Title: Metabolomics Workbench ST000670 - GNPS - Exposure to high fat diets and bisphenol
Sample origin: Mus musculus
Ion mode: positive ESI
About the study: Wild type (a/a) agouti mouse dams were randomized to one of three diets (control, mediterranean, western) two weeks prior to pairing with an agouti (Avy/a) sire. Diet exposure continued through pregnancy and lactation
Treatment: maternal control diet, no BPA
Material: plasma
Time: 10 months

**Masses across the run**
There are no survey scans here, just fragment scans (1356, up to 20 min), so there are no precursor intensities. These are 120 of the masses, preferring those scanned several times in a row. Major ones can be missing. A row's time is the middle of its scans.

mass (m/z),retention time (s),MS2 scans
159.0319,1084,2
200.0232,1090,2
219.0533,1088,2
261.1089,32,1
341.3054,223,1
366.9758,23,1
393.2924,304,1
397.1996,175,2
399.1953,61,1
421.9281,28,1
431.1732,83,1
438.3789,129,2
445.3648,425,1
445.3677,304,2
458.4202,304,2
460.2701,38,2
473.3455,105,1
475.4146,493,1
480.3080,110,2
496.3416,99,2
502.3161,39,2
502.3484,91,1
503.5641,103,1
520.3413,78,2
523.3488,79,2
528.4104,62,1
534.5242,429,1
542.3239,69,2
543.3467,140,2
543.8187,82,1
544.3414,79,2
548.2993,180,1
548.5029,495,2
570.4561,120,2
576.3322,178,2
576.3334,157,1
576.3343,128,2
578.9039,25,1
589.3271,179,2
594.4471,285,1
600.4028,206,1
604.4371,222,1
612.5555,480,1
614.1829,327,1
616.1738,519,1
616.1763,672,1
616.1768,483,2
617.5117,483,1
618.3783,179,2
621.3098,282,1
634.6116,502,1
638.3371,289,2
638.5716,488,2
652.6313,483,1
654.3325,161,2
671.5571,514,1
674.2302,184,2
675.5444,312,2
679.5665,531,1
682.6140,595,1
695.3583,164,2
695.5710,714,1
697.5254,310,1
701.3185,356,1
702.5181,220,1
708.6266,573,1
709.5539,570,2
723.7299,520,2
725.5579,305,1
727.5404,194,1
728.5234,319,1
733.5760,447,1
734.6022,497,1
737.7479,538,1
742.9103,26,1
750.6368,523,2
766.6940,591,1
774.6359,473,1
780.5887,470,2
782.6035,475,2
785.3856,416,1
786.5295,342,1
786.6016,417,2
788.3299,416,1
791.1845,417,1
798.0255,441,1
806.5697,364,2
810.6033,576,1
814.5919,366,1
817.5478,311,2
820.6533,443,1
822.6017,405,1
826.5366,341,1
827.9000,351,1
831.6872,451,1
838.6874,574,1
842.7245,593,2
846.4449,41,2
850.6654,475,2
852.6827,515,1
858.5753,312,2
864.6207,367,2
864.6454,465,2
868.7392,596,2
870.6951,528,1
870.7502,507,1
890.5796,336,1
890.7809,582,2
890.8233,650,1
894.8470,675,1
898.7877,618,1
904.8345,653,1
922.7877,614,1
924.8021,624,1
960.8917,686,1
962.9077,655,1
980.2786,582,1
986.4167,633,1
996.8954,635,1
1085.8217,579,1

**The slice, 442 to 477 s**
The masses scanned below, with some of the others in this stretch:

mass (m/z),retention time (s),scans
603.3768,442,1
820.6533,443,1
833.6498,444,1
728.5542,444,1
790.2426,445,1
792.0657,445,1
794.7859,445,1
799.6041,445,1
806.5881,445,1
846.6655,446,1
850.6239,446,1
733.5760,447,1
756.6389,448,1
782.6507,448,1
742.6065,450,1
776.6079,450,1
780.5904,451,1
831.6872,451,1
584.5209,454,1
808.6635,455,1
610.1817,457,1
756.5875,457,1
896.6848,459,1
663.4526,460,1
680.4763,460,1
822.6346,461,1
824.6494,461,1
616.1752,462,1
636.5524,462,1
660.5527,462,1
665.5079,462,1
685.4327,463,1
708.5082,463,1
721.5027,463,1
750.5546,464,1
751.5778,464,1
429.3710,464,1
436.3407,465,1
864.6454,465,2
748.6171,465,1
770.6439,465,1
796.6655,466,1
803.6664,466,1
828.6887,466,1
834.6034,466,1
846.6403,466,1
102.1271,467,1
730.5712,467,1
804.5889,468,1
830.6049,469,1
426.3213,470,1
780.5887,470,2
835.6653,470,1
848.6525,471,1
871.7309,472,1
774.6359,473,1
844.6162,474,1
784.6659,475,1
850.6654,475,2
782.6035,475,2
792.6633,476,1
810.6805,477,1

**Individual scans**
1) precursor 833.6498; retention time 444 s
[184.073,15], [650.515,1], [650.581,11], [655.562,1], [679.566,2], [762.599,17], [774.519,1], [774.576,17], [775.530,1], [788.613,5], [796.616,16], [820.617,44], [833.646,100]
Ion formula C47H91N2NaO6P+; adduct and structure open. Confidence 0.92. Likely class: Sphingolipids.
Fragment ions: 774.576 C44H82NNaO6P+ (loss of C3H9N) | 833.646 precursor

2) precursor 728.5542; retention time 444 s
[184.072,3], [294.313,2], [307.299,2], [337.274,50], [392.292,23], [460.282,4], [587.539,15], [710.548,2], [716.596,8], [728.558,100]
Ion formula C41H79NO7P+; adduct and structure open. Confidence 0.99. Likely class: Glycerophospholipids.
Fragment ions: 184.072 C5H15NO4P+ | 294.313 C20H40N+ | 307.299 C21H39O+ | 337.274 C21H37O3+ | 460.282 C23H43NO6P+ | 587.539 C39H71O3+ | 728.558 precursor

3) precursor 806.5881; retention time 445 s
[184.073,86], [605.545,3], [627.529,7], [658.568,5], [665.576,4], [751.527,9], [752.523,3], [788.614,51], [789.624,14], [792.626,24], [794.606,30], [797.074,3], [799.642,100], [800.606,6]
Tentative composition C45H86KNO6P+. Another ion of the same compound would help confirm this.

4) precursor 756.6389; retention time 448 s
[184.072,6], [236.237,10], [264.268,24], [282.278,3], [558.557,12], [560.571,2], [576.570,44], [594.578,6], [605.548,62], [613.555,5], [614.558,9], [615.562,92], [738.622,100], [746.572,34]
Likely formula C44H85NO8 ([M+H]+, ion C44H86NO8+). Confidence 0.95. Likely class: Sphingolipids.
Fragment ions: 236.237 C16H30N+ | 264.268 C18H34N+ | 558.557 C38H72NO+ | 576.570 C38H74NO2+ | 594.578 C38H76NO3+ | 605.548 C39H73O4+ | 613.555 C41H73O3+ | 738.622 C44H84NO7+ (loss of H2O)

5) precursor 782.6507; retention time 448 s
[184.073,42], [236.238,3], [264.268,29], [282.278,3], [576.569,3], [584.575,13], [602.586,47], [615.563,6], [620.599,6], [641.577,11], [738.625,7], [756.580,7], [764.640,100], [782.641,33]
Losses from the precursor: H2O to 764.640, C6H12O6 to 602.586.

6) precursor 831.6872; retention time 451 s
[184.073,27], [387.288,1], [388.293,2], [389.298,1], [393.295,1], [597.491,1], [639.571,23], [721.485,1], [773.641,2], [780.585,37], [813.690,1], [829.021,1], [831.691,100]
Tentative composition C47H96N2O7P+. A better scan would help confirm this. Confidence 0.71.
Fragment ions: 184.073 C5H15NO4P+ | 773.641 C45H90O7P+ (loss of C2H6N2) | 831.691 precursor

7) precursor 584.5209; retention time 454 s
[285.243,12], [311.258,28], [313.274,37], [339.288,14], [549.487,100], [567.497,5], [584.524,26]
Likely formula C35H66O5 ([M+NH4]+, ion C35H70NO5+). Confidence 1.00. Likely class: Glycerolipids.
Fragment ions: 285.243 C17H33O3+ | 311.258 C19H35O3+ | 313.274 C19H37O3+ | 339.288 C21H39O3+ | 549.487 C35H65O4+ (loss of H2O + NH3) | 567.497 C35H67O5+ (loss of NH3) | 584.524 precursor

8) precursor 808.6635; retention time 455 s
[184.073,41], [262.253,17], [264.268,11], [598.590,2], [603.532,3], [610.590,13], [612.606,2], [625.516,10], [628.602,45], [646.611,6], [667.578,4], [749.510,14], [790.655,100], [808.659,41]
Losses from the precursor: H2O to 790.655, C6H12O6 to 628.602.

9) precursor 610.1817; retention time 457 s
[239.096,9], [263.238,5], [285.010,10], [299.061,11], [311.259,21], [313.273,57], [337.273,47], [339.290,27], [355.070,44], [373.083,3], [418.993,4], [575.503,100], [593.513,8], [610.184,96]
Reads as siloxane background ion. A better scan would help confirm this. Confidence 0.93.

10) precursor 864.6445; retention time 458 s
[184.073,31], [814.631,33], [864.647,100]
[M+H]+ of PC 42:5, C50H90NO8P (rule-based lipid annotation).
Fragment ions: 184.073 C5H15NO4P+ | 814.631 C46H89NO8P+ (loss of C4H2) | 864.647 precursor

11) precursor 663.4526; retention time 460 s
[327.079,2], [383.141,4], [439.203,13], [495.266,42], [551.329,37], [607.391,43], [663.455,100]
Putatively Tris(2,4-di-tert-butylphenyl)phosphate (C42H63O4P, [M+H]+): c1cc(OP(=O)(Oc2ccc(C(C)(C)C)cc2C(C)(C)C)Oc2ccc(C(C)(C)C)cc2C(C)(C)C)c(C(C)(C)C)cc1C(C)(C)C. Belongs to Organic phosphoric acids and derivatives.
Fragment ions: 383.141 C22H24O4P+ | 439.203 C26H32O4P+ | 495.266 C30H40O4P+ | 551.329 C34H48O4P+ | 607.391 C38H56O4P+ (loss of C4H8) | 663.455 precursor

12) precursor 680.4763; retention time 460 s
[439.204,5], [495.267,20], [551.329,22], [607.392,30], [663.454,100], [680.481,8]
Comes out with scan 11, and the two masses fit one molecule, C42H63O4P, as [M+H]+ there and [M+NH4]+ here. [M+NH4]+ of C42H63O4P, probably Tris(2,4-di-tert-butylphenyl)phosphate, CC(C)(C)c1ccc(OP(=O)(Oc2ccc(C(C)(C)C)cc2C(C)(C)C)Oc2ccc(C(C)(C)C)cc2C(C)(C)C)c(C(C)(C)C)c1. Confidence 0.73. Likely class: Organic phosphoric acids and derivatives.
Fragment ions: 439.204 C26H32O4P+ | 495.267 C30H40O4P+ | 551.329 C34H48O4P+ | 607.392 C38H56O4P+ (loss of C4H11N) | 663.454 C42H64O4P+ (loss of NH3) | 680.481 precursor
Ranked candidates for C42H63O4P [M+NH4]+: Tris(2,4-di-tert-butylphenyl)phosphate, CC(C)(C)c1ccc(OP(=O)(Oc2ccc(C(C)(C)C)cc2C(C)(C)C)Oc2ccc(C(C)(C)C)cc2C(C)(C)C)c(C(C)(C)C)c1, p=73% | tris(3,5-ditert-butylphenyl) phosphate, CC(C)(C)c1cc(OP(=O)(Oc2cc(C(C)(C)C)cc(C(C)(C)C)c2)Oc2cc(C(C)(C)C)cc(C(C)(C)C)c2)cc(C(C)(C)C)c1, p=4% | other, p=23%

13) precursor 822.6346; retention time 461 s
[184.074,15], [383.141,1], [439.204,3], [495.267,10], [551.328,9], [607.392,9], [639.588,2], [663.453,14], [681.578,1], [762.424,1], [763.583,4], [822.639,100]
ether phosphatidylcholine; PC O-40:5; C48H88NO7P; [M+H]+.
Fragment ions: 184.074 C5H15NO4P+ | 822.639 precursor

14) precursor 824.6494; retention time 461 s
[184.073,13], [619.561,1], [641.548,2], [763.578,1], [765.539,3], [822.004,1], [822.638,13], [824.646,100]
[M+H]+ of PC O-40:4, C48H90NO7P (rule-based lipid annotation).
Fragment ions: 184.073 C5H15NO4P+ | 641.548 C42H73O4+ | 824.646 precursor

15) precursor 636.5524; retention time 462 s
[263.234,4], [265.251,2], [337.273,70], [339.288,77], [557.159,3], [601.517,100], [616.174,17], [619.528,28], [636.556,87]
DG 18:1_18:2, C39H70O5, [M+NH4]+; diacylglycerol by its class-specific fragments.
Fragment ions: 337.273 C21H37O3+ | 339.288 C21H39O3+ | 601.517 C39H69O4+ (loss of H2O + NH3) | 619.528 C39H71O5+ (loss of NH3) | 636.556 precursor

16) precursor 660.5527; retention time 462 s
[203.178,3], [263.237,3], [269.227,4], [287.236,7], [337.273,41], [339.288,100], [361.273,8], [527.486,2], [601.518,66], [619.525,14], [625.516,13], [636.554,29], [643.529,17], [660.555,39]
Ion formula C41H74NO5+; adduct and structure open. Confidence 1.00. Likely class: Glycerolipids.
Fragment ions: 287.236 C20H31O+ | 337.273 C21H37O3+ | 339.288 C21H39O3+ | 361.273 C23H37O3+ | 601.518 C39H69O4+ (loss of C2H5NO) | 625.516 C41H69O4+ (loss of H2O + NH3) | 643.529 C41H71O5+ (loss of NH3) | 660.555 precursor

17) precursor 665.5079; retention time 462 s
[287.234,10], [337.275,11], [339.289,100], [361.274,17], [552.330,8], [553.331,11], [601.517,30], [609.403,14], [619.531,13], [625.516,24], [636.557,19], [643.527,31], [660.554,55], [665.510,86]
Tentative composition C41H70NaO5+.

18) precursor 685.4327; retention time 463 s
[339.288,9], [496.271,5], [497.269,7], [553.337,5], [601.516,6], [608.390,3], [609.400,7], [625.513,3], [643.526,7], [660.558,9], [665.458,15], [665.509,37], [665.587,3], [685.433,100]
Appears at about the same time as scan 11, and together they fit one molecule, C42H63O4P, as [M+H]+ there and [M+Na]+ here. So this ion is probably C42H63NaO4P+.

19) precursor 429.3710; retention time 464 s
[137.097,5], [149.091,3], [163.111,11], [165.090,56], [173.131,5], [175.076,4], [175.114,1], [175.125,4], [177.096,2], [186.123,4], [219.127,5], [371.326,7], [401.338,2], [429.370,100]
Ion formula C29H49O2+; adduct and structure open. Confidence 0.95. Likely class: Prenol lipids. A better scan would help confirm this.
Fragment ions: 137.097 C9H13O+ | 163.111 C11H15O+ | 165.090 C10H13O2+ | 175.076 C11H11O2+ | 429.370 precursor
Ranked candidates for C29H48O2 [M+H]+: Cc1c(C)c2c(c(C)c1O)CCC(C)(C=CCC(C)CCCC(C)CCCC(C)C)O2, p=21% | other, p=79%

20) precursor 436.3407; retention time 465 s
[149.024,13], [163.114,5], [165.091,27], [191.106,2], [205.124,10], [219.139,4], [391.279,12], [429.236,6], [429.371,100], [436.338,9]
Ion formula C26H46NO4+; adduct and structure open. A better scan would help confirm this. Some main peaks are unassigned, so the spectrum may be mixed.

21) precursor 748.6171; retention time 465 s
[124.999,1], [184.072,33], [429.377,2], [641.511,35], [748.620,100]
[M+H]+ of PC O-34:0, C42H86NO7P (rule-based lipid annotation).
Fragment ions: 184.072 C5H15NO4P+ | 748.620 precursor

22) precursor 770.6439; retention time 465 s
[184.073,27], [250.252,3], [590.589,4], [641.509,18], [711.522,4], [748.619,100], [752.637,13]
Tentative composition C45H88NO8+. A better scan would help confirm this. Some main peaks are unassigned, so the spectrum may be mixed.

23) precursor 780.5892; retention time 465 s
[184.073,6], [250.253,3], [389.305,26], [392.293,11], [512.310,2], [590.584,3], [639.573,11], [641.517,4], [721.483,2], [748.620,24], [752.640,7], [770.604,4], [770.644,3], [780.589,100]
Ion formula C45H83NO7P+; adduct and structure open. Confidence 0.99. Likely class: Glycerophospholipids.
Fragment ions: 184.073 C5H15NO4P+ | 250.253 C17H32N+ | 389.305 C25H41O3+ | 512.310 C27H47NO6P+ | 639.573 C43H75O3+ | 780.589 precursor

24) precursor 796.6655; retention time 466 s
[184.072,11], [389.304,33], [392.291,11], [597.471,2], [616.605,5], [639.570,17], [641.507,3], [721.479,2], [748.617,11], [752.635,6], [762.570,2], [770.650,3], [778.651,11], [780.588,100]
Ion formula C47H90NO8+; adduct and structure open. A better scan would help confirm this.

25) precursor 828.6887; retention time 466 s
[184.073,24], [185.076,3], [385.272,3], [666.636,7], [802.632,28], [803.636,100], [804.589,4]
Tentative composition C48H94NO9+. A better scan would help confirm this. Some main peaks are unassigned, so the spectrum may be mixed.

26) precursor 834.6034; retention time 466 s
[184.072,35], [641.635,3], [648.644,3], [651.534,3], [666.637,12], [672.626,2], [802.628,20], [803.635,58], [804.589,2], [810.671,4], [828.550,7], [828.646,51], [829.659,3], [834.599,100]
Tentative composition C48H85NO8P+. A better scan would help confirm this.

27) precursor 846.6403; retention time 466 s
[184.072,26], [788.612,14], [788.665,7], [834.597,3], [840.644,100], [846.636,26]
Tentative composition C48H90NNaO7P+. A better scan would help confirm this. Some main peaks are unassigned, so the spectrum may be mixed.

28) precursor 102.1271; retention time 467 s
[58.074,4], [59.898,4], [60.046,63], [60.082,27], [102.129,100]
Likely formula C6H15N ([M+H]+, ion C6H16N+).

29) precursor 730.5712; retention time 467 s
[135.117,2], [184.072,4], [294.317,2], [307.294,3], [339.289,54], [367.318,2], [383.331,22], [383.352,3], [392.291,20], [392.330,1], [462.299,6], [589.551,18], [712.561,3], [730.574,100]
Ion formula C41H81NO7P+; adduct and structure open. Confidence 1.00. Likely class: Glycerophospholipids.
Fragment ions: 339.289 C21H39O3+ | 367.318 C23H43O3+ | 383.331 C27H43O+ | 383.352 C24H47O3+ | 392.291 C20H43NO4P+ | 462.299 C23H45NO6P+ | 712.561 C41H79NO6P+ (loss of H2O) | 730.574 precursor

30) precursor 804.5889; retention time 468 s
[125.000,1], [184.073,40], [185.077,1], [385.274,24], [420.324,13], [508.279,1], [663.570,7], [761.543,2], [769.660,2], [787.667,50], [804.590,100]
Ion formula C47H83NO7P+; adduct and structure open. Confidence 0.94. Likely class: Glycerophospholipids.
Fragment ions: 184.073 C5H15NO4P+ | 761.543 C45H78O7P+ (loss of C2H5N) | 804.590 precursor

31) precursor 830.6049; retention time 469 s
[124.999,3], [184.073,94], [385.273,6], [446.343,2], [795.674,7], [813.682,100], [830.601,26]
Tentative composition C49H85NO7P+.

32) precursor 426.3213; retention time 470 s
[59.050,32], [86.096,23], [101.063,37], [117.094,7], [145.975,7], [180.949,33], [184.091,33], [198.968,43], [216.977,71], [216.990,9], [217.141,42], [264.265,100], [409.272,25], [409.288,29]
Fragments with one fitting formula: 86.096 C5H12N+, 59.050 C3H7O+. Often a marker: 86.096 (leucine or isoleucine immonium); isomers are possible.

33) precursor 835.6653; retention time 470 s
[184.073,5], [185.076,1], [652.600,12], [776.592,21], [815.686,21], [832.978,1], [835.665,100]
Lipid SM 42:2;O2 (C47H93N2O6P, [M+Na]+); chains and positions are not fixed. Confidence 0.90.
Fragment ions: 776.592 C44H84NNaO6P+ (loss of C3H9N) | 835.665 precursor

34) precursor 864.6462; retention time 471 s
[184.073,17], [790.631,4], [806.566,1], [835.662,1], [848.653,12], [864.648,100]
Level 3: PC 42:5 | C50H90NO8P | [M+H]+.
Fragment ions: 184.073 C5H15NO4P+ | 864.648 precursor

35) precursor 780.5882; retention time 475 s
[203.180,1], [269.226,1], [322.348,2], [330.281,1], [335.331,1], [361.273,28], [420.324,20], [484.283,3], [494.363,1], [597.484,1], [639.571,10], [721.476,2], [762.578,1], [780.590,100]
Likely formula C45H82NO7P ([M+H]+, ion C45H83NO7P+). Confidence 1.00. Likely class: Glycerophospholipids.
Fragment ions: 203.180 C15H23+ | 322.348 C22H44N+ | 335.331 C23H43O+ | 361.273 C23H37O3+ | 484.283 C25H43NO6P+ | 639.571 C43H75O3+ | 762.578 C45H81NO6P+ (loss of H2O) | 780.590 precursor

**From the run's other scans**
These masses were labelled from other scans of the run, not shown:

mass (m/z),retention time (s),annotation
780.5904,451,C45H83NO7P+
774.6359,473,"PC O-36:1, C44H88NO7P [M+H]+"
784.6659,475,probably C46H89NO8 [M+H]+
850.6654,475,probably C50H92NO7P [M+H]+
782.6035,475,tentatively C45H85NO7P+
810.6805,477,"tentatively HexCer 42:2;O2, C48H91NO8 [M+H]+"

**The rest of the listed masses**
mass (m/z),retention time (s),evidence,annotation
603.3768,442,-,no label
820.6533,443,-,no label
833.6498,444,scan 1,C47H91N2NaO6P+
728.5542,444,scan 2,C41H79NO7P+
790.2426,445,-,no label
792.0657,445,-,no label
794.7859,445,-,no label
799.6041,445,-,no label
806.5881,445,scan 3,tentatively C45H86KNO6P+
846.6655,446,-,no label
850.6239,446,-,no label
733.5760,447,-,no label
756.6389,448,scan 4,probably C44H85NO8 [M+H]+
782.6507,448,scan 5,no label
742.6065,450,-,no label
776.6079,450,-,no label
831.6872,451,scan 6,tentatively C47H96N2O7P+
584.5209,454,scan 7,probably C35H66O5 [M+NH4]+
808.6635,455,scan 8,no label
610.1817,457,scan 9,probably a siloxane background ion
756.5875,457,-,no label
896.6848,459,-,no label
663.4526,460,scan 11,"putatively Tris(2,4-di-tert-butylphenyl)phosphate, C42H63O4P [M+H]+, usually a lab contaminant"
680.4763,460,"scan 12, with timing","probably [M+NH4]+ of the molecule that gives 663.4526 (putatively Tris(2,4-di-tert-butylphenyl)phosphate), usually a lab contaminant"
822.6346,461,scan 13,"PC O-40:5, C48H88NO7P [M+H]+"
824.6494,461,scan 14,"PC O-40:4, C48H90NO7P [M+H]+"
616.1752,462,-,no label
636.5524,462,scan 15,"DG 18:1_18:2, C39H70O5 [M+NH4]+"
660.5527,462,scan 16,C41H74NO5+
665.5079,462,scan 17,tentatively C41H70NaO5+
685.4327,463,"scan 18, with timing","probably [M+Na]+ of the molecule that gives 663.4526 (putatively Tris(2,4-di-tert-butylphenyl)phosphate), usually a lab contaminant"
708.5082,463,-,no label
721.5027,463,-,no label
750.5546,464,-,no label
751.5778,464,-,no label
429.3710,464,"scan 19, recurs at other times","probably C29H49O2+ (perhaps background, or a peak's tail)"
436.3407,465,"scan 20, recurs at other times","probably C26H46NO4+ (the spectrum may be mixed) (perhaps background, or a peak's tail)"
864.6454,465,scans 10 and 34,"PC 42:5, C50H90NO8P [M+H]+"
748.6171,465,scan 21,"PC O-34:0, C42H86NO7P [M+H]+"
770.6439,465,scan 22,tentatively C45H88NO8+ (the spectrum may be mixed)
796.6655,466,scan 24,probably C47H90NO8+
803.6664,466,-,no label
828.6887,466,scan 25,tentatively C48H94NO9+ (the spectrum may be mixed)
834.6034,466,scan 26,tentatively C48H85NO8P+
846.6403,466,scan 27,tentatively C48H90NNaO7P+ (the spectrum may be mixed)
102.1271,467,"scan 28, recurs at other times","probably C6H15N [M+H]+ (perhaps background, or a peak's tail)"
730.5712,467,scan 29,C41H81NO7P+
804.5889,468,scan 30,C47H83NO7P+
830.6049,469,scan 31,tentatively C49H85NO7P+
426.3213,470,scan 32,no label
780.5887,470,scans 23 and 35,probably C45H82NO7P [M+H]+
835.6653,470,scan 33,"SM 42:2;O2, C47H93N2O6P [M+Na]+"
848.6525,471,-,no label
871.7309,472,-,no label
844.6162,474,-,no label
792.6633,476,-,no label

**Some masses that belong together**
- At 460 s, 3 masses probably come from one molecule, putatively Tris(2,4-di-tert-butylphenyl)phosphate (C42H63O4P), usually a lab contaminant: 663.4526 [M+H]+, 685.4327 [M+Na]+ and 680.4763 [M+NH4]+.